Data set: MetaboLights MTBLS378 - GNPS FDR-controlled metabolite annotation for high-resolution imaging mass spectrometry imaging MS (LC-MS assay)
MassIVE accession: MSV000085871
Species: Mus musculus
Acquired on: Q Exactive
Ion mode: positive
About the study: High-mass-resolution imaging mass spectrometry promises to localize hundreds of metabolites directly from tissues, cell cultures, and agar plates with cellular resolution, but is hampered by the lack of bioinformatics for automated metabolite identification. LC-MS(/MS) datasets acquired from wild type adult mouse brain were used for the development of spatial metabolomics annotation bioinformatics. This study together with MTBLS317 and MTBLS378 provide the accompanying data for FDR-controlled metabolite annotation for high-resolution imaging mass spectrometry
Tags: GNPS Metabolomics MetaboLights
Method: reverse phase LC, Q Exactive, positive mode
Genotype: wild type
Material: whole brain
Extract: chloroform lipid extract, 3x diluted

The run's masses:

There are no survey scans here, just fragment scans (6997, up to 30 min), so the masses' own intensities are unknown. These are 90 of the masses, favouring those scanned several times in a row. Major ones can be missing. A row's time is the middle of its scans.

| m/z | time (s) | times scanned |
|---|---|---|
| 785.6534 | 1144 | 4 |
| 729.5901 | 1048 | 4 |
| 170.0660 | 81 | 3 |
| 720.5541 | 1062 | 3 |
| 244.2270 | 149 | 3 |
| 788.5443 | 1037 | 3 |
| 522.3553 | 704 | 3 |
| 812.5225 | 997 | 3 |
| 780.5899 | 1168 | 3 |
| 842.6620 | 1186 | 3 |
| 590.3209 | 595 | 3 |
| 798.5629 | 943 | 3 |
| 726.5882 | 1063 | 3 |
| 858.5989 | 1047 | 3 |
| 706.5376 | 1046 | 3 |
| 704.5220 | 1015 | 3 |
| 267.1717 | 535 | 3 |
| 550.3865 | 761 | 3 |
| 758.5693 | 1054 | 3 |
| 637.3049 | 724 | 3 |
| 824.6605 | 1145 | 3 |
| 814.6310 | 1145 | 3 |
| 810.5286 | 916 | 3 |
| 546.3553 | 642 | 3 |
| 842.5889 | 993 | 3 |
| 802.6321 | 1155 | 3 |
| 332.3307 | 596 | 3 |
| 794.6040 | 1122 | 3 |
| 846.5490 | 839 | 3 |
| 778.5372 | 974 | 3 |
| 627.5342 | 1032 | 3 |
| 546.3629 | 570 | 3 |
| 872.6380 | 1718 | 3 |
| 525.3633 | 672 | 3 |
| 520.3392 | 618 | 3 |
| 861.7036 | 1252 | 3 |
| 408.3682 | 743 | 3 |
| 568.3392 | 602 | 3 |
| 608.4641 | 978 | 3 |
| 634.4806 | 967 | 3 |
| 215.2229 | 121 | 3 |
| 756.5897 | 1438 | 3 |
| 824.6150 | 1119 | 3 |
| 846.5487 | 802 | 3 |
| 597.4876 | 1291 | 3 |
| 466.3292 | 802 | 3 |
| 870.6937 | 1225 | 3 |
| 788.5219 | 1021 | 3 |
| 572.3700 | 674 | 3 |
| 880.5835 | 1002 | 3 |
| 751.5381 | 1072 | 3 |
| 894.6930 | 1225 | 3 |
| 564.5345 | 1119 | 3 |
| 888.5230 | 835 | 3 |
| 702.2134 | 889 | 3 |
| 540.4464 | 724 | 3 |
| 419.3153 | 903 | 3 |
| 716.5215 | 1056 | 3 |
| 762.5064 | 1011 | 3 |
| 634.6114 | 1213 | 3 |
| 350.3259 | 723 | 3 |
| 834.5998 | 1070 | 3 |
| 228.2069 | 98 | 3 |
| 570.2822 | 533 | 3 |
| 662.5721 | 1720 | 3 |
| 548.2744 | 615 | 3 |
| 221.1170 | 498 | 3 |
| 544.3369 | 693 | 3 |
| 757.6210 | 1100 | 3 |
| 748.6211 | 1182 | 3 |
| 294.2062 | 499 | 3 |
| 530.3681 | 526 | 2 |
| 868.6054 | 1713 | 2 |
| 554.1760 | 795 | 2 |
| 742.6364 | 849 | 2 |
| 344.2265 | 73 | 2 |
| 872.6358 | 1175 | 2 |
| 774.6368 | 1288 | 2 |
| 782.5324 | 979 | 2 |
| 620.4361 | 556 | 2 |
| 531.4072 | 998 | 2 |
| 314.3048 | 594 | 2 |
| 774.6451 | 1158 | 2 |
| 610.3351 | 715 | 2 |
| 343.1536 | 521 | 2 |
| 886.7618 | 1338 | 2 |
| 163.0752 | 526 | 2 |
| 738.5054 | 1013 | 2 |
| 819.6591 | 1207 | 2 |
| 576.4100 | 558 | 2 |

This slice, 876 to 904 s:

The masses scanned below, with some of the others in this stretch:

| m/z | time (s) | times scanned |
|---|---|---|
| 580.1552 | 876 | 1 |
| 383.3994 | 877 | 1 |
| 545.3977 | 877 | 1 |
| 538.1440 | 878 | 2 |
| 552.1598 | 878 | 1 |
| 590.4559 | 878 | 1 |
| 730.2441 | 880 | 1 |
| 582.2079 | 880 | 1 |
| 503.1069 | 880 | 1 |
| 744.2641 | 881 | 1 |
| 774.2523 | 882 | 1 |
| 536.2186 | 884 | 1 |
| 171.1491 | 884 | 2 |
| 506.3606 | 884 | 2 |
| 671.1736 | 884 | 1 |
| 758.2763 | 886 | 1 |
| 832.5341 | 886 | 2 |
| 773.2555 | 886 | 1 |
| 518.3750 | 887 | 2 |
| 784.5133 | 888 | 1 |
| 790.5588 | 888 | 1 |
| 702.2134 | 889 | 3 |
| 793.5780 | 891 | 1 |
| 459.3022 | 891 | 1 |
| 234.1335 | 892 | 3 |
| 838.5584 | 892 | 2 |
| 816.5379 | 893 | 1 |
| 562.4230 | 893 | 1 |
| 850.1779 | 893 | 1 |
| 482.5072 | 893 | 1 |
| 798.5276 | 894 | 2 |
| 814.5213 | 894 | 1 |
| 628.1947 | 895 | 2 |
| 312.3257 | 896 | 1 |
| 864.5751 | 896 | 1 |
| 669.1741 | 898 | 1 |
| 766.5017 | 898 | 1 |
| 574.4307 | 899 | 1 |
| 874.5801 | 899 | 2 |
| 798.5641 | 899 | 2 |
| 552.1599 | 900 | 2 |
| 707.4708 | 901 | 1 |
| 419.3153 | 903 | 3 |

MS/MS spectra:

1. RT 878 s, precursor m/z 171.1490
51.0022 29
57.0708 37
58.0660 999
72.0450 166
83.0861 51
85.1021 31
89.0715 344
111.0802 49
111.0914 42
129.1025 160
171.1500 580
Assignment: Fragment formulas: 129.1025 C6H13N2O+, 111.0802 C7H11O+, 89.0715 C3H9N2O+, 83.0861 C6H11+, 72.0450 C3H6NO+, 58.0660 C3H8N+. Composition C9H19N2O+; not identified further. Confidence 1.00.

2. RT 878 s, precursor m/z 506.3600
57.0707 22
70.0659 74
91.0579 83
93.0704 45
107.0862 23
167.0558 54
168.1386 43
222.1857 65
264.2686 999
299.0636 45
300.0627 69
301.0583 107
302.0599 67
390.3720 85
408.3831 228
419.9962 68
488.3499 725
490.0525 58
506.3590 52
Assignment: Fragment formulas: 488.3499 C26H51NO5P+, 264.2686 C18H34N+, 222.1857 C14H24NO+, 168.1386 C10H18NO+, 93.0704 C7H9+, 70.0659 C4H8N+. Probably CerP 26:1;O2, C26H52NO6P, as [M+H]+. Confidence 0.78.

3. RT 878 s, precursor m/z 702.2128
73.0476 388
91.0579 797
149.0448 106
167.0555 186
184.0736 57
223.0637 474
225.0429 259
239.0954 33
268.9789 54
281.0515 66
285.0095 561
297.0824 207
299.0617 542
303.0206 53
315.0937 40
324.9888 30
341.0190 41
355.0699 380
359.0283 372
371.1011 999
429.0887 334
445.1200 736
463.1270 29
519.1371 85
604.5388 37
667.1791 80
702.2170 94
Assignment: Reads as siloxane background ion. Confidence 0.95.

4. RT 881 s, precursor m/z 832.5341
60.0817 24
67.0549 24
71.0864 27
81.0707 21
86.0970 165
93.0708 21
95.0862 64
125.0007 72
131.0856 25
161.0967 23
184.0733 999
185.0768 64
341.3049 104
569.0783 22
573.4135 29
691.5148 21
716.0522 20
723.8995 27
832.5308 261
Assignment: Small ions: 95.0862 C7H11+, 86.0970 C5H12N+.

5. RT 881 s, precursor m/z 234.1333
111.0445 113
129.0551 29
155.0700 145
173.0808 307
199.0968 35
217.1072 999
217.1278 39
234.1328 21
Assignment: Fragment formulas: 217.1072 C10H17O5+, 173.0808 C8H13O4+, 155.0700 C8H11O3+, 111.0445 C6H7O2+. Composition C10H20NO5+; not identified further. Confidence 1.00.

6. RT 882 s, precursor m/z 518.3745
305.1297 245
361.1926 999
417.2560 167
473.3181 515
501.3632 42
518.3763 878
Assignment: Mass differences fit C2H7N to 473.3181. Tentative formulas, best first: C33H48N3O2+, score 0.13.

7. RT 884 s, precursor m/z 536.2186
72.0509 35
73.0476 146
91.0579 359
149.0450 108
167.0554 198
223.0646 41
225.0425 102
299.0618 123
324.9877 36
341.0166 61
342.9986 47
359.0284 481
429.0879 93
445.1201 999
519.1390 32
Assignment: Reads as siloxane background ion. This scan alone may not settle the call. Confidence 0.93.

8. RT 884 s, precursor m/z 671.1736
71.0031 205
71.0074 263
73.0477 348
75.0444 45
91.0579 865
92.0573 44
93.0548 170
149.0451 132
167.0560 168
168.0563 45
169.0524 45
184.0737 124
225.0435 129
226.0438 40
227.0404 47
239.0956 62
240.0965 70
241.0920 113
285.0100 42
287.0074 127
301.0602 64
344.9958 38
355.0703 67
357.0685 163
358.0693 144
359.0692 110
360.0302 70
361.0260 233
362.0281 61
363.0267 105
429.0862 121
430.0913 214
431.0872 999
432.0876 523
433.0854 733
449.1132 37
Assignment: Small ions: 149.0451 C5H9O5+, 93.0548 C3H9O3+.

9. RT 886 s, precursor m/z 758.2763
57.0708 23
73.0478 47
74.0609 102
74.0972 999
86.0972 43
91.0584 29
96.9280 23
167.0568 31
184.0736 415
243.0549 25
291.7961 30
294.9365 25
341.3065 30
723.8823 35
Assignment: Small ions: 74.0972 C4H12N+, 74.0609 C3H8NO+.

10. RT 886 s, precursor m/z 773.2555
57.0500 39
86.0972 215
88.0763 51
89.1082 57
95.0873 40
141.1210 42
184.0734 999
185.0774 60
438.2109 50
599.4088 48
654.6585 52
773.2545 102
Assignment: Small ions: 89.1082 C4H13N2+, 88.0763 C4H10NO+, 86.0972 C5H12N+.

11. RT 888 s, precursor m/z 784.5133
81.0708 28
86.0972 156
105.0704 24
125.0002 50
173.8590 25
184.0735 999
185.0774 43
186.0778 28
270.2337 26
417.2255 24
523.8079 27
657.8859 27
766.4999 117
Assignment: Assigned product ions: 125.0002 C2H6O4P+, 86.0972 C5H12N+. A weak lead: PC 34:5;O2, C42H74NO10P, [M+H]+. Confidence 0.61.

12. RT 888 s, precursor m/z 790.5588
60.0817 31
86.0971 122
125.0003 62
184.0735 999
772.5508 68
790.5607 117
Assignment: Assigned product ions: 772.5508 C42H79NO9P+, 125.0003 C2H6O4P+, 86.0971 C5H12N+. A weak lead: PC 34:2;O2, C42H80NO10P, [M+H]+. Confidence 0.63.

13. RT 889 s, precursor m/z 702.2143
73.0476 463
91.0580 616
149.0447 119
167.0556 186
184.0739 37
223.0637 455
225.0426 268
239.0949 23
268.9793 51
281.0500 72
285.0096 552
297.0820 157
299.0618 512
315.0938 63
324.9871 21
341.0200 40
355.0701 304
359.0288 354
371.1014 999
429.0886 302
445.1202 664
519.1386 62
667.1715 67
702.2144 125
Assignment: Reads as siloxane background ion. Confidence 0.95.

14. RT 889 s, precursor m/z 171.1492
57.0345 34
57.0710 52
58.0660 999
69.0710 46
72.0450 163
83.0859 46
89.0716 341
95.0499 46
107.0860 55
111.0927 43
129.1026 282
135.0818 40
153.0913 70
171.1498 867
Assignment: Assigned product ions: 129.1026 C6H13N2O+, 89.0716 C3H9N2O+, 58.0660 C3H8N+. Composition C9H19N2O+; not identified further. Confidence 1.00.

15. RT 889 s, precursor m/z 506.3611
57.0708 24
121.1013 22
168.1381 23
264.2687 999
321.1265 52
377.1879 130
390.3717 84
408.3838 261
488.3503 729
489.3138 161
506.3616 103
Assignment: Fragments: 488.3503 C26H51NO5P+, 264.2687 C18H34N+. Probably CerP 26:1;O2, C26H52NO6P, as [M+H]+. Confidence 0.80.

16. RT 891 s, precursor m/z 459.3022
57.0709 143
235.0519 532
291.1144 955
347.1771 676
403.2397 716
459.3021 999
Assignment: Assigned product ions: 403.2397 C24H36O3P+, 347.1771 C20H28O3P+, 291.1144 C16H20O3P+, 235.0519 C12H12O3P+, 57.0709 C4H9+. C28H44O3P+; most likely C28H43O3P as [M+H]+. No structure assigned. Confidence 0.89. Likely class: Benzene and substituted derivatives.
Possible structures for C28H43O3P [M+H]+ (probability): bis(2,4-ditert-butylphenyl) hydrogen phosphite, CC(C)(C)c1ccc(OP(O)Oc2ccc(C(C)(C)C)cc2C(C)(C)C)c(C(C)(C)C)c1 (0.49); bis(3,5-ditert-butylphenyl) hydrogen phosphite, CC(C)(C)c1cc(OP(O)Oc2cc(C(C)(C)C)cc(C(C)(C)C)c2)cc(C(C)(C)C)c1 (0.03); bis(3,4-ditert-butylphenyl) hydrogen phosphite, CC(C)(C)c1ccc(OP(O)Oc2ccc(C(C)(C)C)c(C(C)(C)C)c2)cc1C(C)(C)C (0.03); other (0.45)

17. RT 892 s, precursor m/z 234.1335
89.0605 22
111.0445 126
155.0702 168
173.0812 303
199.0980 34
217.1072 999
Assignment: Fragments: 217.1072 C10H17O5+, 173.0812 C8H13O4+, 155.0702 C8H11O3+, 111.0445 C6H7O2+. Composition C10H20NO5+; not identified further. Confidence 1.00.

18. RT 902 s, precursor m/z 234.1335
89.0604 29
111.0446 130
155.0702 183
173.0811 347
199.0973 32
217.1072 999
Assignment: Fragment formulas: 217.1072 C10H17O5+, 173.0811 C8H13O4+, 155.0702 C8H11O3+, 111.0446 C6H7O2+. Composition C10H20NO5+; not identified further. Confidence 1.00.

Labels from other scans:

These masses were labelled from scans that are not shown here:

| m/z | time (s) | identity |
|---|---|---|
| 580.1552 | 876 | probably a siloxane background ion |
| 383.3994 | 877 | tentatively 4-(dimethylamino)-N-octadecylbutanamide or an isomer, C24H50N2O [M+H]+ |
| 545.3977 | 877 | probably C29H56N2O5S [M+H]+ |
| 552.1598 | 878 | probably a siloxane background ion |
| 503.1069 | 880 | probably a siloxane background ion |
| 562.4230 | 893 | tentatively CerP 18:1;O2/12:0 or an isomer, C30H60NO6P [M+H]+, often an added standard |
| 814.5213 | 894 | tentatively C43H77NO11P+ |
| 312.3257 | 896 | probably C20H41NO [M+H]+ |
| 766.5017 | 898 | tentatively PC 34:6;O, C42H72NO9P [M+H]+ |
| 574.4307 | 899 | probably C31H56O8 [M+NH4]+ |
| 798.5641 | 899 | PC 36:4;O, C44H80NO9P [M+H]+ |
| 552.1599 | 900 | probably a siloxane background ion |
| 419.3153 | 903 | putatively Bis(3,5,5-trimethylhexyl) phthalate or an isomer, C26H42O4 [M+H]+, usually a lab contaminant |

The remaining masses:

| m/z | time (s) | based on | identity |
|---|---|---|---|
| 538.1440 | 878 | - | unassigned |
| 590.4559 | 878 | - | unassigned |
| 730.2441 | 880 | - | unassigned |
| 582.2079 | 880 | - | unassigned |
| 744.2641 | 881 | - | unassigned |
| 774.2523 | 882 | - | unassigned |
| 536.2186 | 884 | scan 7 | probably a siloxane background ion |
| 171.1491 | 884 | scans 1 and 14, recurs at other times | C9H19N2O+ (perhaps background, or a peak's tail) |
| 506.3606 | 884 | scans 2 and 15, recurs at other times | likely CerP 26:1;O2, C26H52NO6P [M+H]+, often an added standard (perhaps background, or a peak's tail) |
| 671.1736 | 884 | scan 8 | unassigned |
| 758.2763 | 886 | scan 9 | unassigned |
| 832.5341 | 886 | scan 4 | unassigned |
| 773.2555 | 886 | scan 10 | unassigned |
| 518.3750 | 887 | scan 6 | unassigned |
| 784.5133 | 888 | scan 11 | tentatively PC 34:5;O2, C42H74NO10P [M+H]+ |
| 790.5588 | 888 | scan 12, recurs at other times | tentatively PC 34:2;O2, C42H80NO10P [M+H]+ (perhaps background, or a peak's tail) |
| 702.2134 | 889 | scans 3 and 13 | probably a siloxane background ion |
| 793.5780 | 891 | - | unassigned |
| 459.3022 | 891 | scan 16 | probably C28H43O3P [M+H]+ |
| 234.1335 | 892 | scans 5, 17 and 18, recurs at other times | C10H20NO5+ (perhaps background, or a peak's tail) |
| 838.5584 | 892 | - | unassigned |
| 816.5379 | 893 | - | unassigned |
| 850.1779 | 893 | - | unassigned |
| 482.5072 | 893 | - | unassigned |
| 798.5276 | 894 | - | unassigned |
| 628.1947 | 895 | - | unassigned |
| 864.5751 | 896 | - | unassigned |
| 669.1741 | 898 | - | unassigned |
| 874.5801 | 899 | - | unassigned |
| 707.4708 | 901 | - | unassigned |